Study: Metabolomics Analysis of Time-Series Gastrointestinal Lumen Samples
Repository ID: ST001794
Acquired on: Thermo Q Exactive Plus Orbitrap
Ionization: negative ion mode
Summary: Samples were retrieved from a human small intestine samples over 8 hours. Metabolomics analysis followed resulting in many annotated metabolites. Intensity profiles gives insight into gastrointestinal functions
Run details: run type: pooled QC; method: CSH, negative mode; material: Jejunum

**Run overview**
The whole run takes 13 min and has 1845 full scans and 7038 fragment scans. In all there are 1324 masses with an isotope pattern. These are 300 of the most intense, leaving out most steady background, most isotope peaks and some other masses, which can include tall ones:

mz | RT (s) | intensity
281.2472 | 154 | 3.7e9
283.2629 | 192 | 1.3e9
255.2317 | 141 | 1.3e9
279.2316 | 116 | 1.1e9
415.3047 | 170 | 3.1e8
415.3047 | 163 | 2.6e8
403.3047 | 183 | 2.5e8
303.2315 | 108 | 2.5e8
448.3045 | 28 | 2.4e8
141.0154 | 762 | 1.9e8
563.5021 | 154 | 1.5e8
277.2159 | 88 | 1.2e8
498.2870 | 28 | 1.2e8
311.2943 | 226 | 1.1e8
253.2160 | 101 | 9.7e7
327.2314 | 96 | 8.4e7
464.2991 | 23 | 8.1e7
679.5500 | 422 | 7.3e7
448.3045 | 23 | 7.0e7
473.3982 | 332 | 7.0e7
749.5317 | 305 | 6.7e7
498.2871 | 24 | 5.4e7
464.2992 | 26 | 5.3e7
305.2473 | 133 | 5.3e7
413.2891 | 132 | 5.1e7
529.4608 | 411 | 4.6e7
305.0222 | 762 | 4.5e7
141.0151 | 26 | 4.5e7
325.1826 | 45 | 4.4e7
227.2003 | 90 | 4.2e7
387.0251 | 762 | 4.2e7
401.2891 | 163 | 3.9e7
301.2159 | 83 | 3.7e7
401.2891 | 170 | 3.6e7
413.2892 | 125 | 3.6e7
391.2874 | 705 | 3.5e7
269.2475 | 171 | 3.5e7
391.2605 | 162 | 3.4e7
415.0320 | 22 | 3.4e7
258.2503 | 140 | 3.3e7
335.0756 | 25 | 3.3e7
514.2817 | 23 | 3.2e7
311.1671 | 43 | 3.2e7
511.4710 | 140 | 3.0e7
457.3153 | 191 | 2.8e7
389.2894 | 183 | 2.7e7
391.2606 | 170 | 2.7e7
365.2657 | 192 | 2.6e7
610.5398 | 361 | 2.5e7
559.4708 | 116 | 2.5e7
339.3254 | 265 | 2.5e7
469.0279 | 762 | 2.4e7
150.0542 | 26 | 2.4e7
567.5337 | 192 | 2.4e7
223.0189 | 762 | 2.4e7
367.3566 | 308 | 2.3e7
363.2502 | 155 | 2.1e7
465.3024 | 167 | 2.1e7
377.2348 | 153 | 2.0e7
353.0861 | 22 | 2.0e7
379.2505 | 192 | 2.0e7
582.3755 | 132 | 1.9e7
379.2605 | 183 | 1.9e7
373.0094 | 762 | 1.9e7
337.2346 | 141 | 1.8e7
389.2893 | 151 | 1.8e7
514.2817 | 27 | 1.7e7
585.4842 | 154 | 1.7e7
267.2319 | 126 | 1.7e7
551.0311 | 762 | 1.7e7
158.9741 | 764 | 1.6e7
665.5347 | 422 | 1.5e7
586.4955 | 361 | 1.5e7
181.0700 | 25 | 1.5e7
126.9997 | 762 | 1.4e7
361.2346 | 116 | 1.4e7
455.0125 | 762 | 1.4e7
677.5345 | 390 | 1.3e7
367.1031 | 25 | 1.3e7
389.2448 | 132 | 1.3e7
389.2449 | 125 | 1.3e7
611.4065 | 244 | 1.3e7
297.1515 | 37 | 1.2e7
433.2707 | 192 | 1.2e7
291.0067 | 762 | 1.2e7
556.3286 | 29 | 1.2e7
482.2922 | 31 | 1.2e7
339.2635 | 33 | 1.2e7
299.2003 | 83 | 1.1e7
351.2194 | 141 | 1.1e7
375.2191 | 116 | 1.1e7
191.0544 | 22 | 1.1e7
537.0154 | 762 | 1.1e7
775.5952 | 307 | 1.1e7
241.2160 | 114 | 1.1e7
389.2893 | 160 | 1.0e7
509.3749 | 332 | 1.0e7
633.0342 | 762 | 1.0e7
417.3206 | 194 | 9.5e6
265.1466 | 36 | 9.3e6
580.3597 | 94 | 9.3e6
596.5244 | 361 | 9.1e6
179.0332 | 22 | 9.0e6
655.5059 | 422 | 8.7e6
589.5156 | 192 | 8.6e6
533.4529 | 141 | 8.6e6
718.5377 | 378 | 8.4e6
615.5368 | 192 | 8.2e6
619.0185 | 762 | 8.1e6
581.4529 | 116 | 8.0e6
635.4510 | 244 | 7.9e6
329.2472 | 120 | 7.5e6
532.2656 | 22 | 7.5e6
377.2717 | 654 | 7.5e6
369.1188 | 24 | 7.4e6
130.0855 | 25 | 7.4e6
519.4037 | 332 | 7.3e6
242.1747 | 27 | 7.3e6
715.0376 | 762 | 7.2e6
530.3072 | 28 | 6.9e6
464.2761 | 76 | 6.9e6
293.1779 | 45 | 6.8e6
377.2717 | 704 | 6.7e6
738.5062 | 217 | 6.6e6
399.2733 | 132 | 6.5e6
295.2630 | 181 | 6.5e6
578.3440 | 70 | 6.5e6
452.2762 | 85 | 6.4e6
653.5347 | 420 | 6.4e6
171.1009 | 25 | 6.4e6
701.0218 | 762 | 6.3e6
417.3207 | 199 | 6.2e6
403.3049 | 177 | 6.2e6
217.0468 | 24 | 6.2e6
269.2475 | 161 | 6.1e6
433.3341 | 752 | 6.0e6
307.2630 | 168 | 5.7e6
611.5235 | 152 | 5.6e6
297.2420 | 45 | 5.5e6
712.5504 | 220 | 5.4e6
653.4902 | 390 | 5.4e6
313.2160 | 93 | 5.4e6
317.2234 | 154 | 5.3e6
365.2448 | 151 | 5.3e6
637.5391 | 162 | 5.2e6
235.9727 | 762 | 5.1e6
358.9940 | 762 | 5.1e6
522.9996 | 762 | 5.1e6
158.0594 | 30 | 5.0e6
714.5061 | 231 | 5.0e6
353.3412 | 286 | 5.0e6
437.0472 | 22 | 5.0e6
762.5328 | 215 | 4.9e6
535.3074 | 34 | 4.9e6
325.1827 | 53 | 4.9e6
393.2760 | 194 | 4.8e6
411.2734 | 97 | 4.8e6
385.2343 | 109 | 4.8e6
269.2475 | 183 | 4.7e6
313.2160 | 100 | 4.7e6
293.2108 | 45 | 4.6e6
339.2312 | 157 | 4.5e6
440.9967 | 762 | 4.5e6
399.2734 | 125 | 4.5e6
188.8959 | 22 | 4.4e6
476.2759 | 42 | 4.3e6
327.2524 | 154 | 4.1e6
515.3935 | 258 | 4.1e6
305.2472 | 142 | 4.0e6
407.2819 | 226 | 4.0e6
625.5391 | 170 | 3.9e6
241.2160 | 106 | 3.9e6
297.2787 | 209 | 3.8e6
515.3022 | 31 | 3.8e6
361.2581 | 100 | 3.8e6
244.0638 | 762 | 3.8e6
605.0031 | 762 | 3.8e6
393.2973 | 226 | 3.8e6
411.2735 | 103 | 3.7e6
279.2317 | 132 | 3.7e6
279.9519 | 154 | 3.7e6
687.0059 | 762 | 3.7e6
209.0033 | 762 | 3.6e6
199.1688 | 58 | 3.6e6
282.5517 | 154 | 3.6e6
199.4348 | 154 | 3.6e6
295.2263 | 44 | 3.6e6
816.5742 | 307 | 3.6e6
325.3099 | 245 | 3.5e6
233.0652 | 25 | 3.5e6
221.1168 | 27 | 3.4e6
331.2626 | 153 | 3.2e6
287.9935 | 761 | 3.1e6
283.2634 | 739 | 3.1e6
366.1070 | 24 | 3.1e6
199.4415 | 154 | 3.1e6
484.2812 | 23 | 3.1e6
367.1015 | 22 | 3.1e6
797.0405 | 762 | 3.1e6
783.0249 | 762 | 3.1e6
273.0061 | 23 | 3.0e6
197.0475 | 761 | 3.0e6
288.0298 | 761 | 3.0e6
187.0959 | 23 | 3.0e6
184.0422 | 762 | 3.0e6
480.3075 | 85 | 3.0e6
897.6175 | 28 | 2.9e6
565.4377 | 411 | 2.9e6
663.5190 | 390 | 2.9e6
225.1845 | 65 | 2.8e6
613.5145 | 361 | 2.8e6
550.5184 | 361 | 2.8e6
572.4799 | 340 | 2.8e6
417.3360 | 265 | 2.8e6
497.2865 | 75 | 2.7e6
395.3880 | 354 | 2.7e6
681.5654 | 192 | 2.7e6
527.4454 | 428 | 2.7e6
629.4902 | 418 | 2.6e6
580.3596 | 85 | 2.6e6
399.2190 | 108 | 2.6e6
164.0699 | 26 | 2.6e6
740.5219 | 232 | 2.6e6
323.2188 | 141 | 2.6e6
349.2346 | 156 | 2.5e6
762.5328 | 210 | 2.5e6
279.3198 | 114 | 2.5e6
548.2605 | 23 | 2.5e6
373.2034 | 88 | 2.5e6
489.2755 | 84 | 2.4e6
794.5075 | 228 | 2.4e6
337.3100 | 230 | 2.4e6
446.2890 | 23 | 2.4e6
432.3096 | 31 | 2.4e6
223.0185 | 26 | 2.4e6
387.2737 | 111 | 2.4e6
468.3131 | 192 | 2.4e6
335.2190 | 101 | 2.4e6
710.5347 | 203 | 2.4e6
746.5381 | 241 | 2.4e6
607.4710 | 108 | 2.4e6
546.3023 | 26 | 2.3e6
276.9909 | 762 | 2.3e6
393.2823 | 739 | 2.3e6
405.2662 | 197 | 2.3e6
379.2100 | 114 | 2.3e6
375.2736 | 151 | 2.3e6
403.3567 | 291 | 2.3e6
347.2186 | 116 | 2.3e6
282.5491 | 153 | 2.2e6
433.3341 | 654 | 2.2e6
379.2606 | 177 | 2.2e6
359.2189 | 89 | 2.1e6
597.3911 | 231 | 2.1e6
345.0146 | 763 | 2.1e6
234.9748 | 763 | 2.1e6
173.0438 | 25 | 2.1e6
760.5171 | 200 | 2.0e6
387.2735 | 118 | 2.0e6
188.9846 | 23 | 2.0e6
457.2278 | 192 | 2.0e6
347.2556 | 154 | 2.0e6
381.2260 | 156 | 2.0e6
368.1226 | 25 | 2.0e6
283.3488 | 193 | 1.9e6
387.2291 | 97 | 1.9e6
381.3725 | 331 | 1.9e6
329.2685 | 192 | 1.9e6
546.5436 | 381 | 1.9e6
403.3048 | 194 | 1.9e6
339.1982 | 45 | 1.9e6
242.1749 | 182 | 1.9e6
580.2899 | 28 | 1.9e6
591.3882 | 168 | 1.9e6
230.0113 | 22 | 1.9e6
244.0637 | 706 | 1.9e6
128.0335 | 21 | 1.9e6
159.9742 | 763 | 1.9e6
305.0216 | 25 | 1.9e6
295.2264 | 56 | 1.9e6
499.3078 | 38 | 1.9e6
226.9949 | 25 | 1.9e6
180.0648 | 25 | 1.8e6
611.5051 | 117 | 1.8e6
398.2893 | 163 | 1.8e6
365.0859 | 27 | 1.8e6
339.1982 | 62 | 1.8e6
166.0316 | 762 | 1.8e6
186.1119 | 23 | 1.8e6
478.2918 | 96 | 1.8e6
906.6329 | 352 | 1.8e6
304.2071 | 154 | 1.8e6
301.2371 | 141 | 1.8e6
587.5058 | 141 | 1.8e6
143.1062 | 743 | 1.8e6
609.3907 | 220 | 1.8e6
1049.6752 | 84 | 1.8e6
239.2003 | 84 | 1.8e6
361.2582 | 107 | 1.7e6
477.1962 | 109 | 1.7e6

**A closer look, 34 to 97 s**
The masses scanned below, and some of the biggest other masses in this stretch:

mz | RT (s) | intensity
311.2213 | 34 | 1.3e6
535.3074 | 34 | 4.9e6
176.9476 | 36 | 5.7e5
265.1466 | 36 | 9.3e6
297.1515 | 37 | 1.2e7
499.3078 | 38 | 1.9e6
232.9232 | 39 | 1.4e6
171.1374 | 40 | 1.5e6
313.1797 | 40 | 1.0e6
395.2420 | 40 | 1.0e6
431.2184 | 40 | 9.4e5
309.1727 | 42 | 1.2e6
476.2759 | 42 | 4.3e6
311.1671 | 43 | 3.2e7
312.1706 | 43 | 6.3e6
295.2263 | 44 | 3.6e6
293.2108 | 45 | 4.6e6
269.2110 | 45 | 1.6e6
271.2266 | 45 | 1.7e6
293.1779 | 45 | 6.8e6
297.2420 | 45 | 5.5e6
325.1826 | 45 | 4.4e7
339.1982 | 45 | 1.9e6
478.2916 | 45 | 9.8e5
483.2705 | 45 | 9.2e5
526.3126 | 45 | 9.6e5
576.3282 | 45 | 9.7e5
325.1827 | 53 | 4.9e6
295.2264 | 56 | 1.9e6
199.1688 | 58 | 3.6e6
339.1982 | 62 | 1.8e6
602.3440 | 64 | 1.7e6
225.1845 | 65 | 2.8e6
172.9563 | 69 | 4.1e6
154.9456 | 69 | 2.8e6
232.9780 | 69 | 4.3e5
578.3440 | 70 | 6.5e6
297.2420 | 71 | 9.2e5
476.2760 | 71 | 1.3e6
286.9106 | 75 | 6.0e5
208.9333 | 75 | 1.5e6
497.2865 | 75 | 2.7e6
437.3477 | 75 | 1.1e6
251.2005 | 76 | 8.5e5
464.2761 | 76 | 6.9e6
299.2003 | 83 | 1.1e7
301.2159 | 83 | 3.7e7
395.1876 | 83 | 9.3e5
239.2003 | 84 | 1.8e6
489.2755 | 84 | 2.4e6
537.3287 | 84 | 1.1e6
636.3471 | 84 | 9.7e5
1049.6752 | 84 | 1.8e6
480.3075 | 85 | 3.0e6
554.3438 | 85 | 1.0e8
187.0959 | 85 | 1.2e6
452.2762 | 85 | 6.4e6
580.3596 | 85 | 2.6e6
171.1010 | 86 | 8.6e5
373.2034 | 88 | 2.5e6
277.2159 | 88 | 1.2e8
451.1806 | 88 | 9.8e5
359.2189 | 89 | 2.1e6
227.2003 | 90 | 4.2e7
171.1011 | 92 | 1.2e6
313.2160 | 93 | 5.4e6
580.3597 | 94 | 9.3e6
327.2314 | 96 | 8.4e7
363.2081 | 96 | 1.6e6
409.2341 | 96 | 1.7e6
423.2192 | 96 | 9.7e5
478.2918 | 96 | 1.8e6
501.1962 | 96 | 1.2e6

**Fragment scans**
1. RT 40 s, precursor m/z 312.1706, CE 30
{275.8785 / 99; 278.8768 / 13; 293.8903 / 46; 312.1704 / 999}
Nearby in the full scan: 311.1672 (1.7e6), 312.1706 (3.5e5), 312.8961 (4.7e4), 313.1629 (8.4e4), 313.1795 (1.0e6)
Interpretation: Ion formula probably C17H27O3S-. What was isolated is the M+1 isotope of that ion.

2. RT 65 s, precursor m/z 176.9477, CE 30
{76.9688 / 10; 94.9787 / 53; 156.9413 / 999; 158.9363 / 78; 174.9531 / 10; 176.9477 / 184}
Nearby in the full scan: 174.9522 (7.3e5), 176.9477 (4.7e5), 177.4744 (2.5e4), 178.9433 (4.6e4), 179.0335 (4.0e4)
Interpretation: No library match. Formula candidates: C5H2FO2S2- 1.00. If right, neutral C5H3FO2S2, [M-H]-. Precursor loses HF to 156.9413.

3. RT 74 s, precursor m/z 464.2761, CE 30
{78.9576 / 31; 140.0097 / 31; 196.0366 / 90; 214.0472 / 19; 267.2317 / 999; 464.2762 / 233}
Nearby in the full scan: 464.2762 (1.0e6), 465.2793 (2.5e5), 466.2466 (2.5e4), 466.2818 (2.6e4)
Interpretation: lysophosphatidylethanolamine; LPE 17:1; C22H44NO7P; [M-H]-.
Fragment ions: 464.2762 = precursor; 267.2317 = C17H31O2-; 196.0366 = C5H11NO5P-

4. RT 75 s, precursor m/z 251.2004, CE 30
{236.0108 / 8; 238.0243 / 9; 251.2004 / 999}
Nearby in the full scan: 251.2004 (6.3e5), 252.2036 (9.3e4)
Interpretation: Ion formula C16H27O2-; adduct and structure open. This scan alone may not settle the call.

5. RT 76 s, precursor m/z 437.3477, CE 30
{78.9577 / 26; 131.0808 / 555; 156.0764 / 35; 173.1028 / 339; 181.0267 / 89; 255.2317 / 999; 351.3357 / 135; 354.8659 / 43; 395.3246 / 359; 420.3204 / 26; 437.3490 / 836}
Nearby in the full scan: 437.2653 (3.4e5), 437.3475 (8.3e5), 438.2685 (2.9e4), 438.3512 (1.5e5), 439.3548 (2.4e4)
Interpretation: Probably FA 18:1 amide of arginine, C24H46N4O3, as [M-H]-. (p = 0.72).
Fragment ions: 437.3490 = precursor; 395.3246 = C23H43N2O3-; 351.3357 = C22H43N2O-; 255.2317 = C16H31O2-; 173.1028 = C6H13N4O2-

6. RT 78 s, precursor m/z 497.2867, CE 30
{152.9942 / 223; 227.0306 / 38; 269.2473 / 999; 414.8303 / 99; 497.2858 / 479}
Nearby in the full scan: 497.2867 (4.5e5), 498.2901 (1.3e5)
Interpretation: Likely formula C23H47O9P ([M-H]-, ion C23H46O9P-). (p = 0.98). Class: Glycerophospholipids.
Fragment ions: 497.2858 = precursor; 269.2473 = C17H33O2-; 152.9942 = C3H6O5P-

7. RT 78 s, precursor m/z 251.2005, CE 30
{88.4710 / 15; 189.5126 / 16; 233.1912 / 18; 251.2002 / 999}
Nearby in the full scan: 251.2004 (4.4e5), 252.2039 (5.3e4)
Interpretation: Ion formula C16H27O2-; adduct and structure open. This scan alone may not settle the call.

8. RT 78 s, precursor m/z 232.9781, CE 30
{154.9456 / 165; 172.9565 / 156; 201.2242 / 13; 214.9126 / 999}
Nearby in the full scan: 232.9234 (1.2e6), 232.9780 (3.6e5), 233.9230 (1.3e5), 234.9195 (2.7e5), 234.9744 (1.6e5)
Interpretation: Likely inorganic or metal-containing ion. (p = 0.80) The spectrum may be mixed.

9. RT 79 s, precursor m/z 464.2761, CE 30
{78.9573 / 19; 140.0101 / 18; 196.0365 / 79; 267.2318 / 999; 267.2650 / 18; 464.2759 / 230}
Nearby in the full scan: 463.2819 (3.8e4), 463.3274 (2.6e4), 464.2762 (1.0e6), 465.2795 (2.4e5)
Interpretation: Level 3: LPE 17:1 | C22H44NO7P | [M-H]-. Double-bond position and branching are not determined.
Fragment ions: 464.2759 = precursor; 267.2318 = C17H31O2-; 196.0365 = C5H11NO5P-

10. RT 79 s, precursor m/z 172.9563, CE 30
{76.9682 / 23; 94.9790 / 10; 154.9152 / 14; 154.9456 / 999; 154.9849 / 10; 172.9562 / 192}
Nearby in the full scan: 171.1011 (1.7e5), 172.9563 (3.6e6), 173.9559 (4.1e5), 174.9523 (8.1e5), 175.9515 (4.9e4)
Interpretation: Ion formula probably C7H3Cl2O-. May be an in-source fragment. (p = 0.88)

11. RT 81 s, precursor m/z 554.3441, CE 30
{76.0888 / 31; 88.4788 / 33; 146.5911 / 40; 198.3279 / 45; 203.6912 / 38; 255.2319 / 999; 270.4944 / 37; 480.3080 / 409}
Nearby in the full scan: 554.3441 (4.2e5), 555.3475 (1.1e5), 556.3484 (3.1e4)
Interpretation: Ion formula C26H53NO9P-; adduct and structure open. (p = 0.93).
Fragment ions: 480.3080 = C23H47NO7P-; 255.2319 = C16H31O2-

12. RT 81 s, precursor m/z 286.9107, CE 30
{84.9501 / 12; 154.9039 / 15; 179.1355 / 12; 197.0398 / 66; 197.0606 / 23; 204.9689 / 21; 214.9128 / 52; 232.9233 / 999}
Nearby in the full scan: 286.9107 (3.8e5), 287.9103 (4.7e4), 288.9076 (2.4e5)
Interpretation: Likely inorganic or metal-containing ion. This scan alone may not settle the call. (p = 0.78)

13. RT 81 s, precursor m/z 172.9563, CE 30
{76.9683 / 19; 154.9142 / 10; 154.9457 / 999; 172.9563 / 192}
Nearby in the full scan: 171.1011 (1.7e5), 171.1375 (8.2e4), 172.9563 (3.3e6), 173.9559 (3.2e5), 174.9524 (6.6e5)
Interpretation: Ion formula C7H3Cl2O-; adduct and structure open. May be an in-source fragment. (p = 0.96)

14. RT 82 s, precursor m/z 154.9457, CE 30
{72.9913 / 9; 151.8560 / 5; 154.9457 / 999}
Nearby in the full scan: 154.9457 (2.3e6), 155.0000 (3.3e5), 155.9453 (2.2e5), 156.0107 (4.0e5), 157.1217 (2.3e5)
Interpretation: Ion formula probably C7HCl2-. May be an in-source fragment.

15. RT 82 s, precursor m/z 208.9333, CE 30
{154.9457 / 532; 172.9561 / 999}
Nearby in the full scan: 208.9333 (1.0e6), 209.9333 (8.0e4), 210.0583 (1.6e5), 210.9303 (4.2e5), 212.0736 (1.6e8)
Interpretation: Ion formula C7H4Cl3O-; adduct and structure open. This scan alone may not settle the call. (p = 0.96).
Fragment ions: 172.9561 = C7H3Cl2O-

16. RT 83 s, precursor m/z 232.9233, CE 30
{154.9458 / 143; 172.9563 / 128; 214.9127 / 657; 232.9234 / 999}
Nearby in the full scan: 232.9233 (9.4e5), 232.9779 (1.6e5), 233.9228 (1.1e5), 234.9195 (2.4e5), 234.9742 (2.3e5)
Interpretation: Likely inorganic or metal-containing ion. (p = 0.80)

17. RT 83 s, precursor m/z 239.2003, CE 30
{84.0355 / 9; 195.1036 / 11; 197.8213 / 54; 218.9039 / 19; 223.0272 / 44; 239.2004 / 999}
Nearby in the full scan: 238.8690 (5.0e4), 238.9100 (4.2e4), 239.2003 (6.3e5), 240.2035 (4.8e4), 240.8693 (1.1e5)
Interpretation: Ion formula probably C15H27O2-.

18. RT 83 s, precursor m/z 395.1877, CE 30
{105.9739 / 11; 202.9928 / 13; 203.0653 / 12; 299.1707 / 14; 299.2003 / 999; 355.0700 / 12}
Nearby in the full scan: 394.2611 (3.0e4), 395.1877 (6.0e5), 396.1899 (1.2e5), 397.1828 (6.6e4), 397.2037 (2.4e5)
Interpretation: Ion formula C21H31O5S-; adduct and structure open. This scan alone may not settle the call. (p = 0.90).
Fragment ions: 299.2003 = C20H27O2-

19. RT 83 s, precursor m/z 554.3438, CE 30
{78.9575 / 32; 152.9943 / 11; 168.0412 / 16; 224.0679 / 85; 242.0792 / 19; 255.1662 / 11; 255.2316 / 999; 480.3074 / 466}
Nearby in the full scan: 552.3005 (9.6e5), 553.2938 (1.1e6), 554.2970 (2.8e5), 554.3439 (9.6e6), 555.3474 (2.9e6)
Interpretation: Ion formula C26H53NO9P-; adduct and structure open. (p = 1.00). Class: Glycerophospholipids.
Fragment ions: 480.3074 = C23H47NO7P-; 255.2316 = C16H31O2-; 224.0679 = C7H15NO5P-

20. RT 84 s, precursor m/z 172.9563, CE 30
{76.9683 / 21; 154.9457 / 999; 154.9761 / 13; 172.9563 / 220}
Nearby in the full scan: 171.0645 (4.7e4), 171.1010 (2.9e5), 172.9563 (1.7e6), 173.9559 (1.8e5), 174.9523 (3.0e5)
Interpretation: Ion formula C7H3Cl2O-; adduct and structure open. May be an in-source fragment. (p = 0.96)

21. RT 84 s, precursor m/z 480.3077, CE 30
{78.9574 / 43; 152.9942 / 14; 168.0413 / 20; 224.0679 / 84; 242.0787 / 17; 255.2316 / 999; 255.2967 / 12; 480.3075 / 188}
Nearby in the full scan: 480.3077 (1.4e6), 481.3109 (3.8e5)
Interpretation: Appears at about the same time as scan 11, whose fragments include this mass, so it may be a piece broken off in the ion source. Going by this scan only: Ion formula C23H47NO7P-; adduct and structure open. (p = 1.00). Class: Glycerophospholipids.
Fragment ions: 480.3075 = precursor; 255.2316 = C16H31O2-; 224.0679 = C7H15NO5P-

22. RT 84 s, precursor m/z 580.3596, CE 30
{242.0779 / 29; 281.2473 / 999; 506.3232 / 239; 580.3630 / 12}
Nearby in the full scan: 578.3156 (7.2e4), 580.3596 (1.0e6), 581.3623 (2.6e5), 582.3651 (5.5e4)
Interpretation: Tentatively the lipid LPC 18:1 (C26H52NO7P, [M+CH3COO]-). (p = 0.51).
Fragment ions: 580.3630 = precursor; 506.3232 = C25H49NO7P-; 281.2473 = C18H33O2-

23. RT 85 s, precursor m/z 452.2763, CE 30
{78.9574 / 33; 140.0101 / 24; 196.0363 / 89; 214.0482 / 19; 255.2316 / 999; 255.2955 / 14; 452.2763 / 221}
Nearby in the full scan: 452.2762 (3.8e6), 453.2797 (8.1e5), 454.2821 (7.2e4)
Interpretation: lysophosphatidylethanolamine; LPE 16:0; C21H44NO7P; [M-H]-.
Fragment ions: 452.2763 = precursor; 255.2316 = C16H31O2-; 196.0363 = C5H11NO5P-

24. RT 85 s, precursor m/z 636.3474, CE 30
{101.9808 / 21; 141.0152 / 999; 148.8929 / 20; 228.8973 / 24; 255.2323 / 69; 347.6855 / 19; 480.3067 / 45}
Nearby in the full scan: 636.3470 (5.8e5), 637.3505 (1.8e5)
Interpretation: Ion formula probably C28H56NNaO11P-. This ion alone may not settle the call. (p = 0.65).
Fragment ions: 255.2323 = C16H31O2-; 141.0152 = C4H6NaO4-

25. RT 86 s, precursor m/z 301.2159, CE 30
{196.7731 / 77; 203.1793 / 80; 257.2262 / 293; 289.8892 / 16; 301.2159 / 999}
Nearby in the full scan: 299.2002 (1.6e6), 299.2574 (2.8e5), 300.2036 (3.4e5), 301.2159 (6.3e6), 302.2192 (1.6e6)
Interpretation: Likely formula C20H30O2 ([M-H]-, ion C20H29O2-). (p = 0.94).
Fragment ions: 301.2159 = precursor; 257.2262 = C19H29-; 203.1793 = C15H23-

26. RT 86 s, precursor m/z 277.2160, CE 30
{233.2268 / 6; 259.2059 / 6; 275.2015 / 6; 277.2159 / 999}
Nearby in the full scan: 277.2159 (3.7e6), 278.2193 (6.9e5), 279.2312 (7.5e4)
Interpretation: Ion formula C18H29O2-; adduct and structure open. (p = 1.00).
Fragment ions: 277.2159 = precursor; 259.2059 = C18H27O-; 233.2268 = C17H29-

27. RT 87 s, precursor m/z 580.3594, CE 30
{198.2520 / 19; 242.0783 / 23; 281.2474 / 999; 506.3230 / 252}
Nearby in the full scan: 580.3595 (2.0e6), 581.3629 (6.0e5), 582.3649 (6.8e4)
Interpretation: Tentatively the lipid LPC 18:1 (C26H52NO7P, [M+CH3COO]-). (p = 0.51).
Fragment ions: 506.3230 = C25H49NO7P-; 281.2474 = C18H33O2-

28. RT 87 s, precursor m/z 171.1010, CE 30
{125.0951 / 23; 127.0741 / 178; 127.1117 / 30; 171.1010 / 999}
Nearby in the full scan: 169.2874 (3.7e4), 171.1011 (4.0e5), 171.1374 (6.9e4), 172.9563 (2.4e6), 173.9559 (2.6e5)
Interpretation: Ion formula probably C9H15O3-.

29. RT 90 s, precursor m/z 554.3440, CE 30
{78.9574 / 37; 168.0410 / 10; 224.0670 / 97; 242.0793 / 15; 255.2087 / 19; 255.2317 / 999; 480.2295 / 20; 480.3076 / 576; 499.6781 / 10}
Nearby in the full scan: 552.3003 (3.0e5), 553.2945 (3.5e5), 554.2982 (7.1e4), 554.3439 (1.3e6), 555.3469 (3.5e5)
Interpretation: Probably LPC 16:0, C24H50NO7P, as [M+CH3COO]-. (p = 0.75).
Fragment ions: 480.3076 = C23H47NO7P-; 255.2317 = C16H31O2-; 224.0670 = C7H15NO5P-

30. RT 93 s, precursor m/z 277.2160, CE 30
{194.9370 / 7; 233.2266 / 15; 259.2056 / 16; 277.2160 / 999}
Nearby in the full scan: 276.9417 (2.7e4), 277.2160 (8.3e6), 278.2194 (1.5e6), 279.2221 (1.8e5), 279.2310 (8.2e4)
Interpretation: Ion formula probably C18H29O2-. (p = 0.73).
Fragment ions: 277.2160 = precursor; 259.2056 = C18H27O-; 233.2266 = C17H29-

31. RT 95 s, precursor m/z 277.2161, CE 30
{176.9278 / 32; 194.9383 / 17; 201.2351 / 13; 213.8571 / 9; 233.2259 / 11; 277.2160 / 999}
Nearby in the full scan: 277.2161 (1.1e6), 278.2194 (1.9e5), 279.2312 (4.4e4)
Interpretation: Ion formula C18H29O2-; adduct and structure open. This scan alone may not settle the call.

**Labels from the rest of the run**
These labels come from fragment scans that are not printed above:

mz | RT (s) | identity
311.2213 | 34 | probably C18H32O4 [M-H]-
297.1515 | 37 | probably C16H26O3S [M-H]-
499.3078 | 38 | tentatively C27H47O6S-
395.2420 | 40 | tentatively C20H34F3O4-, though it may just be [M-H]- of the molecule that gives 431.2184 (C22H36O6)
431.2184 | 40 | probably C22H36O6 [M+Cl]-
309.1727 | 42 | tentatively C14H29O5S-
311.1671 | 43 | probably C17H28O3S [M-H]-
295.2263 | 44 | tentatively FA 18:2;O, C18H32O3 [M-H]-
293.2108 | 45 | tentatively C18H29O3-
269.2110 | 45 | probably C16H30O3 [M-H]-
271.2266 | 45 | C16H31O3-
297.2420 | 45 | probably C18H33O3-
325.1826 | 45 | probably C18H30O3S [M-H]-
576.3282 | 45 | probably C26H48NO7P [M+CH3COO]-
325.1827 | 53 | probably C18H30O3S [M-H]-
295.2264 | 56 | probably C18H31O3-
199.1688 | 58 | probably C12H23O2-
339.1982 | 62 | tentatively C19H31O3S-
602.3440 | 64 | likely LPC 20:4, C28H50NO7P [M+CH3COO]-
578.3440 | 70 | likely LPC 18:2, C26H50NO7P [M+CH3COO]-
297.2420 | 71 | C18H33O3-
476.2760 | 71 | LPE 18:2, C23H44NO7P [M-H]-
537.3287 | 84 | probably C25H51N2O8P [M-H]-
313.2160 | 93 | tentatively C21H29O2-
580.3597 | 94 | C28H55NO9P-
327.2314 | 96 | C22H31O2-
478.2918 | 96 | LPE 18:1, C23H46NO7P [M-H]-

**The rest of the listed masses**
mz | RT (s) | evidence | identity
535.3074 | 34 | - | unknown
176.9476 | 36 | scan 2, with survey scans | probably an isotope peak of 174.9521
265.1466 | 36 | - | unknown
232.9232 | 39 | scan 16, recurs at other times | probably an inorganic or metal-containing ion (perhaps background, or a peak's tail)
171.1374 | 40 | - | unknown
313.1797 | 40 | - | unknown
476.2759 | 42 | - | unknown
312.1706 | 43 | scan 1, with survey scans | probably an isotope peak of 311.1671
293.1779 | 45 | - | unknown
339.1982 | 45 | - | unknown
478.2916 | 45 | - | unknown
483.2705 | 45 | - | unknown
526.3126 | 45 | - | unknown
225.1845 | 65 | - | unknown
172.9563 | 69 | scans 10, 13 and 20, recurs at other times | tentatively C7H3Cl2O- (perhaps background, or a peak's tail)
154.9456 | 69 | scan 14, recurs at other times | tentatively C7HCl2- (perhaps background, or a peak's tail)
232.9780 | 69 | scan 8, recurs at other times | probably an inorganic or metal-containing ion (perhaps background, or a peak's tail)
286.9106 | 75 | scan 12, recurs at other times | probably an inorganic or metal-containing ion (perhaps background, or a peak's tail)
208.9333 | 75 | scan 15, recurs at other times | probably C7H4Cl3O- (perhaps background, or a peak's tail)
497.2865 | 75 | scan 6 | probably C23H47O9P [M-H]-
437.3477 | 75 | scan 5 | likely FA 18:1 amide of arginine, C24H46N4O3 [M-H]-
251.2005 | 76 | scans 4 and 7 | probably C16H27O2-
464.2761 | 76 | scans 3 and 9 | LPE 17:1, C22H44NO7P [M-H]-
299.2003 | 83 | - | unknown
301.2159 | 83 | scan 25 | probably C20H30O2 [M-H]-
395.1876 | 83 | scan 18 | probably C21H31O5S-
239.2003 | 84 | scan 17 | tentatively C15H27O2-
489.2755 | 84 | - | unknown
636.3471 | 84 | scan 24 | tentatively C28H56NNaO11P-
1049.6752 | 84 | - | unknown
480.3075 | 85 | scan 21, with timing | C23H47NO7P-, probably an in-source fragment of the molecule that gives 554.3438 (likely LPC 16:0)
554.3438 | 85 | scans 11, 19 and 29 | likely LPC 16:0, C24H50NO7P [M+CH3COO]-
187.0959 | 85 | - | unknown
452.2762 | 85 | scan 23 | LPE 16:0, C21H44NO7P [M-H]-
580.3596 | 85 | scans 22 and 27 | tentatively LPC 18:1, C26H52NO7P [M+CH3COO]-
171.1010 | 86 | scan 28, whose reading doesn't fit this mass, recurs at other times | unknown (perhaps background, or a peak's tail)
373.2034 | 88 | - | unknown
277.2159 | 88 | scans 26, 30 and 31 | C18H29O2-
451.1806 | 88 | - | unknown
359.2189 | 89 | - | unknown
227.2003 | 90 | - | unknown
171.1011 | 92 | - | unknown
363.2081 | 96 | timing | probably [M+Cl]- of the molecule that gives 327.2314 (C22H32O2)
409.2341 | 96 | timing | probably [M-H+CH3COONa]- of the molecule that gives 327.2314 (C22H32O2)
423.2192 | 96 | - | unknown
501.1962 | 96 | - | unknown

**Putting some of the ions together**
- At 85 s, 2 masses probably come from one molecule, likely LPC 16:0 (C24H50NO7P): 554.3438 [M+CH3COO]- and 480.3075 fragment.
- At 96 s, 3 masses probably come from one molecule, C22H32O2: 327.2314 [M-H]-, 363.2081 [M+Cl]- and 409.2341 [M-H+CH3COONa]-.